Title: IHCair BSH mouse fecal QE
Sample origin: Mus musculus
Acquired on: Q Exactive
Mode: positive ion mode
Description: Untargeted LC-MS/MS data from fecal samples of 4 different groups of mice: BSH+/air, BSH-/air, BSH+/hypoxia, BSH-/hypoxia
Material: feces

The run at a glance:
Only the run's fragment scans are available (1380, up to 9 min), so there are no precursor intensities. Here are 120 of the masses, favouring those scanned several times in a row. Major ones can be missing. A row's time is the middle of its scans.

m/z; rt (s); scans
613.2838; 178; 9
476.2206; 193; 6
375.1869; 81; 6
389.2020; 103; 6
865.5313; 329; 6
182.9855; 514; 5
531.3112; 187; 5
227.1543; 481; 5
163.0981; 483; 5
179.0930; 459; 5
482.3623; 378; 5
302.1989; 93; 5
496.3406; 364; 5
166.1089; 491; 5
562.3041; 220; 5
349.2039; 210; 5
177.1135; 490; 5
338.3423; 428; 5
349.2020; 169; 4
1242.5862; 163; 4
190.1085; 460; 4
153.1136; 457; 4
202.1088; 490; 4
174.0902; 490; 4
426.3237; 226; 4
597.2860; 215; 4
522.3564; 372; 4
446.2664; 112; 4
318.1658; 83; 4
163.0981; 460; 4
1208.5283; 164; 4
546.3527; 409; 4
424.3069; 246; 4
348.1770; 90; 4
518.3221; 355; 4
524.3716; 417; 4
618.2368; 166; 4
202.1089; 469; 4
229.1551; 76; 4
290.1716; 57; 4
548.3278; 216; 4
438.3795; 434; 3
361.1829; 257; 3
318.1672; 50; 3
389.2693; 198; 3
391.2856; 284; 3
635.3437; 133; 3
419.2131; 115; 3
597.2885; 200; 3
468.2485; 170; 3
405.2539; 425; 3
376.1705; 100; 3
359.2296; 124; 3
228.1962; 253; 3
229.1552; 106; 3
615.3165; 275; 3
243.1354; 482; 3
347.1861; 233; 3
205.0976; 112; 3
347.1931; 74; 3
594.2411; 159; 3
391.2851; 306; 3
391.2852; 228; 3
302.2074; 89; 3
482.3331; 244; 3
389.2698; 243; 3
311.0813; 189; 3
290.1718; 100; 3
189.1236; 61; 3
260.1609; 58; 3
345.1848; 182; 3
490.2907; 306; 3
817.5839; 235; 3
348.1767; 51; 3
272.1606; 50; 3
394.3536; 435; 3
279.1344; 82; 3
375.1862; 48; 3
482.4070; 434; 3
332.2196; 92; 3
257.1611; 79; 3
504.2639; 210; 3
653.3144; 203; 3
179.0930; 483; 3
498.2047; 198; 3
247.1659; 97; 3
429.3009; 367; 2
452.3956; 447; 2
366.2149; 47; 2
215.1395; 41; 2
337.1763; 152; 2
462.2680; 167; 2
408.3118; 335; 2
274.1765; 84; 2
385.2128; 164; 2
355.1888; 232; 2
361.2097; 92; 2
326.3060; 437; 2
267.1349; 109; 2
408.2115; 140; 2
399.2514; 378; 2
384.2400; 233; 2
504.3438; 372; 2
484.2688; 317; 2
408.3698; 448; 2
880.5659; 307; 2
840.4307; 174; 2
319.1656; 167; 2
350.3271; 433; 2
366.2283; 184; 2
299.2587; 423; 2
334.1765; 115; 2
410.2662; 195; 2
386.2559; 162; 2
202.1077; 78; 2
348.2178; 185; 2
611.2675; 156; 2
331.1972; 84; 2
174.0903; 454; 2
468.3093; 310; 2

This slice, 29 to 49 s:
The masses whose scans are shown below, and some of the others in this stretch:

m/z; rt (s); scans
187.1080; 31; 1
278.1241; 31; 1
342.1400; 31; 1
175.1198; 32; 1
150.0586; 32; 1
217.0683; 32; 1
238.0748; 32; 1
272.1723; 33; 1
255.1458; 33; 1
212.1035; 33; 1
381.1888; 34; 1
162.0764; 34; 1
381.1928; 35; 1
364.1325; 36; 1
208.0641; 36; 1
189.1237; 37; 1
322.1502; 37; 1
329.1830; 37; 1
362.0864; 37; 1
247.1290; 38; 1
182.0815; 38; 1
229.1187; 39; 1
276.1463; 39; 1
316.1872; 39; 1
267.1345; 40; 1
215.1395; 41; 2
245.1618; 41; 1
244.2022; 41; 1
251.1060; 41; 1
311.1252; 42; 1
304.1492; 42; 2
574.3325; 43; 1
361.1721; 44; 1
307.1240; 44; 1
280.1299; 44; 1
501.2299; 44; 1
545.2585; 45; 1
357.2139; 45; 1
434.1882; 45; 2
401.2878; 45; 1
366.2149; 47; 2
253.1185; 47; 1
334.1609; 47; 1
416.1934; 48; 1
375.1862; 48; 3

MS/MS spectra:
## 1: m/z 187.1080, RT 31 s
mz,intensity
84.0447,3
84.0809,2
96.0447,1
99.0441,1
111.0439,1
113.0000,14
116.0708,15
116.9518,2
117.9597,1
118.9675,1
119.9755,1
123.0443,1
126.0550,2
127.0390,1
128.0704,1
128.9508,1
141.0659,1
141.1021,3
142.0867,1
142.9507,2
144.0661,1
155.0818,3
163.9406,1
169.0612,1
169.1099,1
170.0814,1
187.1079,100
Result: Composition C8H15N2O3+; not identified further. Likely class: Carboxylic acids and derivatives.
Assigned peaks:
  187.1079: C8H15N2O3+ precursor
  170.0814: C8H12NO3+ loss of NH3
  155.0818: C7H11N2O2+ loss of CH4O
  144.0661: C6H10NO3+ loss of C2H5N
  142.0867: C7H12NO2+ loss of CH3NO
  141.1021: C7H13N2O+ loss of CH2O2
  141.0659: C6H9N2O2+ loss of C2H6O
  128.0704: C6H10NO2+ loss of C2H5NO
  127.0390: C6H7O3+ loss of C2H8N2
  126.0550: C6H8NO2+ loss of C2H7NO
  123.0443: C7H7O2+
  116.0708: C5H10NO2+ loss of C3H5NO
  111.0439: C6H7O2+ loss of C2H8N2O
  99.0441: C5H7O2+ loss of C3H8N2O
  96.0447: C5H6NO+ loss of C3H9NO2
  84.0809: C5H10N+
  84.0447: C4H6NO+
Ranked candidates for C8H14N2O3 [M+H]+:
  Alanyl-proline, CC(N)C(=O)N1CCCC1C(=O)O (0.15)
  none of these (0.85)

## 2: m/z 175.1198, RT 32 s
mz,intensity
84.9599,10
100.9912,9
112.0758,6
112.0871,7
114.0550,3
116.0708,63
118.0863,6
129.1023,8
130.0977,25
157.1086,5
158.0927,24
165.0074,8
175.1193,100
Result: Composition C6H15N4O2+; not identified further. Possibly formed in the source.
Assigned peaks:
  175.1193: C6H15N4O2+ precursor
  158.0927: C6H12N3O2+ loss of NH3
  157.1086: C6H13N4O+ loss of H2O
  130.0977: C5H12N3O+ loss of CH3NO
  118.0863: C5H12NO2+ loss of CH3N3
  116.0708: C5H10NO2+ loss of CH5N3
  114.0550: C5H8NO2+ loss of CH7N3
  112.0871: C5H10N3+ loss of CH5NO2

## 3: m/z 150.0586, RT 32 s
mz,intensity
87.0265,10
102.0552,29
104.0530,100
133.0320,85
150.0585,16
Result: Best structure, with high confidence: Methionine, CSCCC(N)C(=O)O (C5H11NO2S, [M+H]+). Likely class: Carboxylic acids and derivatives.
Assigned peaks:
  150.0585: C5H12NO2S+ precursor
  133.0320: C5H9O2S+ loss of NH3
  104.0530: C4H10NS+ loss of CH2O2
  102.0552: C4H8NO2+ loss of CH4S
  87.0265: C4H7S+ loss of CH5NO2
Ranked candidates for C5H11NO2S [M+H]+:
  Methionine, CSCCC(N)C(=O)O (0.91)
  none of these (0.09)

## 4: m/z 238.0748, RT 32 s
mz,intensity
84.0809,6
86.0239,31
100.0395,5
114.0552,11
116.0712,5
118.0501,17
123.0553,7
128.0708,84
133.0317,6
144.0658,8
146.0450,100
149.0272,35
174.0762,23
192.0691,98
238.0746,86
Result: Ion C8H16NO5S+, likely [M+H]+ of C8H15NO5S; structure open. Likely class: Carboxylic acids and derivatives.
Assigned peaks:
  238.0746: C8H16NO5S+ precursor
  192.0691: C7H14NO3S+ loss of CH2O2
  174.0762: C7H12NO4+ loss of CH4OS
  149.0272: C5H9O3S+ loss of C3H7NO2
  146.0450: C5H8NO4+ loss of C3H8OS
  144.0658: C6H10NO3+ loss of C2H6O2S
  133.0317: C5H9O2S+
  128.0708: C6H10NO2+
  118.0501: C4H8NO3+
  116.0712: C5H10NO2+
  114.0552: C5H8NO2+
  100.0395: C4H6NO2+
  86.0239: C3H4NO2+
  84.0809: C5H10N+
Ranked candidates for C8H15NO5S [M+H]+:
  CC(NC(CC[S+](C)[O-])C(=O)O)C(=O)O (in silico) (0.12)
  CC(O)C(=O)NC(CCS(C)=O)C(=O)O (in silico) (0.07)
  none of these (0.81)

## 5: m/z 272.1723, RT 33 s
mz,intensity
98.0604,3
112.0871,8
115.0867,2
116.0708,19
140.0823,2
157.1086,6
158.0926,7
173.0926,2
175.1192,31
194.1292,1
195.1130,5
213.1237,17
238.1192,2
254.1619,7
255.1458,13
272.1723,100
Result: Ion C11H22N5O3+, likely [M+H]+ of C11H21N5O3; structure open. Likely class: Carboxylic acids and derivatives.
Assigned peaks:
  272.1723: C11H22N5O3+ precursor
  255.1458: C11H19N4O3+ loss of NH3
  254.1619: C11H20N5O2+ loss of H2O
  213.1237: C10H17N2O3+ loss of CH5N3
  195.1130: C10H15N2O2+ loss of CH7N3O
  194.1292: C10H16N3O+ loss of CH6N2O2
  175.1192: C6H15N4O2+ loss of C5H7NO
  173.0926: C7H13N2O3+ loss of C4H9N3
  158.0926: C6H12N3O2+
  157.1086: C6H13N4O+
  140.0823: C6H10N3O+
  116.0708: C5H10NO2+
  115.0867: C5H11N2O+
  112.0871: C5H10N3+
  98.0604: C5H8NO+
Ranked candidates for C11H21N5O3 [M+H]+:
  NC(N)=NCCCC(N)C(=O)N1CCCC1C(=O)O (0.45)
  none of these (0.55)

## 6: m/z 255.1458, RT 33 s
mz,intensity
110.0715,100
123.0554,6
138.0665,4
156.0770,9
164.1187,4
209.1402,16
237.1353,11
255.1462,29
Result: Elutes with scan 5, and together they fit one molecule, C11H21N5O3, as [M+H]+ there and [M+H-NH3]+ here. From this scan alone: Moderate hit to histidyl-dl-valine, CC(C)C(NC(=O)C(N)Cc1c[nH]cn1)C(=O)O; C11H18N4O3 as [M+H]+. The formula is firmer than the structure. (Carboxylic acids and derivatives).
Assigned peaks:
  255.1462: C11H19N4O3+ precursor
  237.1353: C11H17N4O2+ loss of H2O
  209.1402: C10H17N4O+ loss of CH2O2
  164.1187: C9H14N3+ loss of C2H5NO3
  156.0770: C6H10N3O2+ loss of C5H9NO
  138.0665: C6H8N3O+
  110.0715: C5H8N3+

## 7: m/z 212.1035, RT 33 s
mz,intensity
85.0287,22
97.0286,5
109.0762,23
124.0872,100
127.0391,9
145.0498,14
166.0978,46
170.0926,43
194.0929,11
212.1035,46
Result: Tentative: N-Acetyl-3-methylhistidine (C9H13N3O3, [M+H]+), Cn1cncc1CC(NC(C)=O)C(=O)O, or a close isomer. Compound class: Carboxylic acids and derivatives.
Assigned peaks:
  212.1035: C9H14N3O3+ precursor
  194.0929: C9H12N3O2+ loss of H2O
  170.0926: C7H12N3O2+ loss of C2H2O
  166.0978: C8H12N3O+ loss of CH2O2
  124.0872: C6H10N3+ loss of C3H4O3
  109.0762: C6H9N2+

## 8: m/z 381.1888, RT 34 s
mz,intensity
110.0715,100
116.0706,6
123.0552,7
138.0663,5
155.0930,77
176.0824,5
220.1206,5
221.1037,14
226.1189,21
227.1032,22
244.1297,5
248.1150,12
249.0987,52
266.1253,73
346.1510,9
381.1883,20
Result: Ion C16H25N6O5+, likely [M+H]+ of C16H24N6O5; structure open. Likely class: Carboxylic acids and derivatives.
Assigned peaks:
  381.1883: C16H25N6O5+ precursor
  346.1510: C16H20N5O4+ loss of H2O + NH3
  266.1253: C11H16N5O3+
  249.0987: C11H13N4O3+
  248.1150: C11H14N5O2+
  244.1297: C10H18N3O4+
  227.1032: C10H15N2O4+
  226.1189: C10H16N3O3+
  221.1037: C10H13N4O2+
  220.1206: C10H14N5O+
  176.0824: C9H10N3O+
  155.0930: C6H11N4O+
  138.0663: C6H8N3O+
  123.0552: C6H7N2O+
  116.0706: C5H10NO2+
  110.0715: C5H8N3+
Ranked candidates for C16H24N6O5 [M+H]+:
  NC(=O)CCC(NC(=O)C(N)Cc1cnc[nH]1)C(=O)N1CCCC1C(=O)O (0.43)
  none of these (0.57)

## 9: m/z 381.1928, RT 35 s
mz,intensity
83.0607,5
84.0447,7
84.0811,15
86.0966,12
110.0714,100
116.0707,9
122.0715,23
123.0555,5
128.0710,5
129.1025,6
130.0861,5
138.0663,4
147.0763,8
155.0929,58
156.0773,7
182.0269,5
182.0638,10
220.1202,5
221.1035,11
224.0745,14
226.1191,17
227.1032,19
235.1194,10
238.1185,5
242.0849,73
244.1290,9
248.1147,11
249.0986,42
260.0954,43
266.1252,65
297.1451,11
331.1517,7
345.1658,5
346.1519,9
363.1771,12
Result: By mass alone: 155.0929 C6H11N4O+, 147.0763 C5H11N2O3+, 129.1025 C6H13N2O+, 123.0555 C6H7N2O+, 122.0715 C6H8N3+, 116.0707 C5H10NO2+, 110.0714 C5H8N3+, 86.0966 C5H12N+, 84.0811 C5H10N+, 84.0447 C4H6NO+. Often a marker: 110.0714 (histidine immonium); isomers are possible.

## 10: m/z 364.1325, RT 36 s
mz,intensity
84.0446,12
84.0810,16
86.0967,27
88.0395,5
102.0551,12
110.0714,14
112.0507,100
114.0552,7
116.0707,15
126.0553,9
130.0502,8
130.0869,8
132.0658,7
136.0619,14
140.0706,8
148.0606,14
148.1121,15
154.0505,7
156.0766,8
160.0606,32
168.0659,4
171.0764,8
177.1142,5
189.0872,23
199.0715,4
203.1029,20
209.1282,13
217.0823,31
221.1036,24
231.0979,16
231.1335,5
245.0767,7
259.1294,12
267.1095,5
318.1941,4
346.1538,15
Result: By mass alone: 171.0764 C7H11N2O3+, 156.0766 C6H10N3O2+, 154.0505 C7H8NO3+, 148.1121 C10H14N+, 136.0619 C5H6N5+, 132.0658 C5H10NO3+, 130.0869 C6H12NO2+, 130.0502 C5H8NO3+, 126.0553 C6H8NO2+, 116.0707 C5H10NO2+, 114.0552 C5H8NO2+, 112.0507 C4H6N3O+, 110.0714 C5H8N3+, 102.0551 C4H8NO2+, 88.0395 C3H6NO2+, 86.0967 C5H12N+, 84.0810 C5H10N+, 84.0446 C4H6NO+. Often a marker: 86.0967 (leucine or isoleucine immonium), 84.0810 (lysine or pipecolate immonium); isomers are possible.

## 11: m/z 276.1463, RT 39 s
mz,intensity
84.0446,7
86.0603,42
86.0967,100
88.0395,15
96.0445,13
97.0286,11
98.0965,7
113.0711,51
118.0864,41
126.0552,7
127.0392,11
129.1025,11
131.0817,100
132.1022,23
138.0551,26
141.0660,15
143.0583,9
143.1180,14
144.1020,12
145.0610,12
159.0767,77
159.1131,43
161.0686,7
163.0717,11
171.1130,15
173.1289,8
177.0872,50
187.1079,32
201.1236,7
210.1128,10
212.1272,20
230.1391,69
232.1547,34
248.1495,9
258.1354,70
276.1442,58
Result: Mass differences fit H2O to 258.1354. By mass alone: 173.1289 C8H17N2O2+, 171.1130 C8H15N2O2+, 159.1131 C7H15N2O2+, 144.1020 C7H14NO2+, 143.1180 C7H15N2O+, 141.0660 C6H9N2O2+, 132.1022 C6H14NO2+, 131.0817 C5H11N2O2+, 129.1025 C6H13N2O+, 127.0392 C6H7O3+, 126.0552 C6H8NO2+, 118.0864 C5H12NO2+, 113.0711 C5H9N2O+, 98.0965 C6H12N+, 97.0286 C5H5O2+, 96.0445 C5H6NO+, 88.0395 C3H6NO2+, 86.0967 C5H12N+, 86.0603 C4H8NO+, 84.0446 C4H6NO+. Often a marker: 86.0967 (leucine or isoleucine immonium); isomers are possible.

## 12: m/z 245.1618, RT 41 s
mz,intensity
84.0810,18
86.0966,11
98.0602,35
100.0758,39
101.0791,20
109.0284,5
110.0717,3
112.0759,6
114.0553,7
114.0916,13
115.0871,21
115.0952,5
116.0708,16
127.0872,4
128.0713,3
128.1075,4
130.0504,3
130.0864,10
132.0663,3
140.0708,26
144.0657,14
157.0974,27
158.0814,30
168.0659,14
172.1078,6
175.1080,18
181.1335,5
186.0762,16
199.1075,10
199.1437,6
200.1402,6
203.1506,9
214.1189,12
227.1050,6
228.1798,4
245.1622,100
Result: Ion C10H21N4O3+, likely [M+H]+ of C10H20N4O3; structure open. Likely class: Carboxylic acids and derivatives. This scan alone may not settle the call.
Assigned peaks:
  245.1622: C10H21N4O3+ precursor
  214.1189: C9H16N3O3+ loss of CH5N
  203.1506: C8H19N4O2+ loss of C2H2O
  200.1402: C9H18N3O2+ loss of CH3NO
  199.1075: C9H15N2O3+ loss of CH6N2
  175.1080: C7H15N2O3+ loss of C3H6N2
  172.1078: C7H14N3O2+ loss of C3H7NO
  158.0814: C7H12NO3+ loss of C3H9N3
  157.0974: C7H13N2O2+ loss of C3H8N2O
  144.0657: C6H10NO3+
  140.0708: C7H10NO2+
  132.0663: C5H10NO3+
  130.0864: C6H12NO2+
  130.0504: C5H8NO3+
  128.1075: C7H14NO+
  128.0713: C6H10NO2+
  127.0872: C6H11N2O+
  116.0708: C5H10NO2+
  115.0871: C5H11N2O+
  114.0916: C6H12NO+
  114.0553: C5H8NO2+
  112.0759: C6H10NO+
  110.0717: C5H8N3+
  109.0284: C6H5O2+
  100.0758: C5H10NO+
  98.0602: C5H8NO+
  86.0966: C5H12N+
  84.0810: C5H10N+
Ranked candidates for C10H20N4O3 [M+H]+:
  CN=C(NC)NCCCC(NC(C)=O)C(=O)O (in silico) (0.18)
  none of these (0.82)

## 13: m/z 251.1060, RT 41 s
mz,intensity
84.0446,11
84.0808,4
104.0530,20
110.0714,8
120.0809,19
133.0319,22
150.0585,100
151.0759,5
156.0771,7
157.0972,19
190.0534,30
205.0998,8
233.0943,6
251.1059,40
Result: [M+H]+ of C9H18N2O4S; a weak lead is Thr-Met, CSCCC(NC(=O)C(N)C(C)O)C(=O)O or something close to it. Likely class: Carboxylic acids and derivatives.
Assigned peaks:
  251.1059: C9H19N2O4S+ precursor
  190.0534: C7H12NO3S+ loss of C2H7NO
  157.0972: C7H13N2O2+ loss of C2H6O2S
  151.0759: C9H11O2+
  150.0585: C5H12NO2S+
  133.0319: C5H9O2S+
  120.0809: C8H10N+
  104.0530: C4H10NS+
  84.0808: C5H10N+
  84.0446: C4H6NO+
Ranked candidates for C9H18N2O4S [M+H]+:
  Thr-Met, CSCCC(NC(=O)C(N)C(C)O)C(=O)O (0.36)
  none of these (0.64)

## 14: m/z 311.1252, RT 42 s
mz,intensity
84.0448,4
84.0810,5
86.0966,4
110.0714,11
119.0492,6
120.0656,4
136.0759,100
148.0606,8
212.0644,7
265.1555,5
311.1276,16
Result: [M+H]+ of C14H18N2O6; probably tyrosylglutamic acid, NC(Cc1ccc(O)cc1)C(=O)NC(CCC(=O)O)C(=O)O or a near isomer. Likely class: Carboxylic acids and derivatives.
Assigned peaks:
  311.1276: C14H19N2O6+ precursor
  148.0606: C5H10NO4+
  136.0759: C8H10NO+
  120.0656: C4H10NO3+
  119.0492: C8H7O+
  86.0966: C5H12N+
  84.0810: C5H10N+
  84.0448: C4H6NO+

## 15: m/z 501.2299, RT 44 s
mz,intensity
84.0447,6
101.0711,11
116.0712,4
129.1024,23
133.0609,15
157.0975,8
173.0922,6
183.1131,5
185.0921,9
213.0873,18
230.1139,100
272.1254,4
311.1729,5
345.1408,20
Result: By mass alone: 173.0922 C7H13N2O3+, 157.0975 C7H13N2O2+, 129.1024 C6H13N2O+, 101.0711 C4H9N2O+, 84.0447 C4H6NO+.

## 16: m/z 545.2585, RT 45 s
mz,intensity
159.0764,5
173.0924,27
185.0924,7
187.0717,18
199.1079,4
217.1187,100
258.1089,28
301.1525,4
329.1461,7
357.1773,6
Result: By mass alone: 173.0924 C7H13N2O3+, 159.0764 C6H11N2O3+.

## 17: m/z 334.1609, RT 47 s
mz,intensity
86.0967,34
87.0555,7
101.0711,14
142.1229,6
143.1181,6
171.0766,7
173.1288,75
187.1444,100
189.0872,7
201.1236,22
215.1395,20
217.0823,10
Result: Ion C13H24N3O7+, likely [M+H]+ of C13H23N3O7; structure open. Likely class: Polypeptides.
Assigned peaks:
  217.0823: C8H13N2O5+
  215.1395: C10H19N2O3+
  201.1236: C9H17N2O3+
  189.0872: C7H13N2O4+
  187.1444: C9H19N2O2+
  173.1288: C8H17N2O2+
  171.0766: C7H11N2O3+
  143.1181: C7H15N2O+
  142.1229: C8H16NO+
  101.0711: C4H9N2O+
  87.0555: C3H7N2O+
  86.0967: C5H12N+
Ranked candidates for C13H23N3O7 [M+H]+:
  Ser-Leu-Asp, CC(C)CC(NC(=O)C(N)CO)C(=O)NC(CC(=O)O)C(=O)O (0.11)
  Ser-Ile-Asp, CCC(C)C(NC(=O)C(N)CO)C(=O)NC(CC(=O)O)C(=O)O (0.03)
  none of these (0.86)

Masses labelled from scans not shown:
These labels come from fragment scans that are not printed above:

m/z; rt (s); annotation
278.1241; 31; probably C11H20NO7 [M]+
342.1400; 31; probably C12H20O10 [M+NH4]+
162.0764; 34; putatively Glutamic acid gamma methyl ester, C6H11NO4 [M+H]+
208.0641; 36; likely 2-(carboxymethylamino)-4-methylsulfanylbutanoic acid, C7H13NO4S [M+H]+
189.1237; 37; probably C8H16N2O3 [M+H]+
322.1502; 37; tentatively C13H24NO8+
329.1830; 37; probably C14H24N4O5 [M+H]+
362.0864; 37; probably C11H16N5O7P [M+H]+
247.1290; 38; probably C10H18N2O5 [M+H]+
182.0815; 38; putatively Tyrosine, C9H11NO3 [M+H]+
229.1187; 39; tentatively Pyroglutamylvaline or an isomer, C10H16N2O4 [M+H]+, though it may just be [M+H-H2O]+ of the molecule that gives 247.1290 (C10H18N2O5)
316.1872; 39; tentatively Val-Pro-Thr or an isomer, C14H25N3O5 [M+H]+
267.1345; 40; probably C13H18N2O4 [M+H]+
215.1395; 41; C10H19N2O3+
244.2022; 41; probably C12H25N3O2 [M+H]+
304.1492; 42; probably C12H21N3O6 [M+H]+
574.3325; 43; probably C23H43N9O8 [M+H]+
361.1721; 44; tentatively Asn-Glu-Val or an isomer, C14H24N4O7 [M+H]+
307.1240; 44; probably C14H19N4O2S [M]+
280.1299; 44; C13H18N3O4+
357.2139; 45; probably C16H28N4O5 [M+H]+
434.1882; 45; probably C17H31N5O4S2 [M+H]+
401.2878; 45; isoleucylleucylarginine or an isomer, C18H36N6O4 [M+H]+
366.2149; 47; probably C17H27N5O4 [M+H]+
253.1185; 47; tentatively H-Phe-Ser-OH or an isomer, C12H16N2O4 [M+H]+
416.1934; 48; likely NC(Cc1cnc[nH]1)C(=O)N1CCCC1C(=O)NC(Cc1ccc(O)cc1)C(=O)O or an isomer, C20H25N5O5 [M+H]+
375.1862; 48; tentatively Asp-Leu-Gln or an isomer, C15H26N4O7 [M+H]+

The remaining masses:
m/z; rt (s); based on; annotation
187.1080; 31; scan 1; C8H15N2O3+
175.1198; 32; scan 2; C6H15N4O2+
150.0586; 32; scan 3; Methionine, C5H11NO2S [M+H]+
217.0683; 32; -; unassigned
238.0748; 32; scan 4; probably C8H15NO5S [M+H]+
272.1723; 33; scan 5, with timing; probably [M+NH4]+ of the molecule that gives 255.1458 (tentatively histidyl-dl-valine or an isomer)
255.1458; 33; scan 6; tentatively histidyl-dl-valine or an isomer, C11H18N4O3 [M+H]+
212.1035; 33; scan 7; tentatively N-Acetyl-3-methylhistidine or an isomer, C9H13N3O3 [M+H]+
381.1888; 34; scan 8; probably C16H24N6O5 [M+H]+
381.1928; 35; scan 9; unassigned
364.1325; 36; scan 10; unassigned
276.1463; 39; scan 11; unassigned
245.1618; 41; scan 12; probably C10H20N4O3 [M+H]+
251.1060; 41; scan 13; tentatively Thr-Met or an isomer, C9H18N2O4S [M+H]+
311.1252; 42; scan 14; likely tyrosylglutamic acid or an isomer, C14H18N2O6 [M+H]+
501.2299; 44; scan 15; unassigned
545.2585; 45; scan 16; unassigned
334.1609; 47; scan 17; probably C13H23N3O7 [M+H]+

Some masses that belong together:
- At 33 s, 2 masses probably come from one molecule, tentatively histidyl-dl-valine or an isomer (C11H18N4O3): 255.1458 [M+H]+ and 272.1723 [M+NH4]+.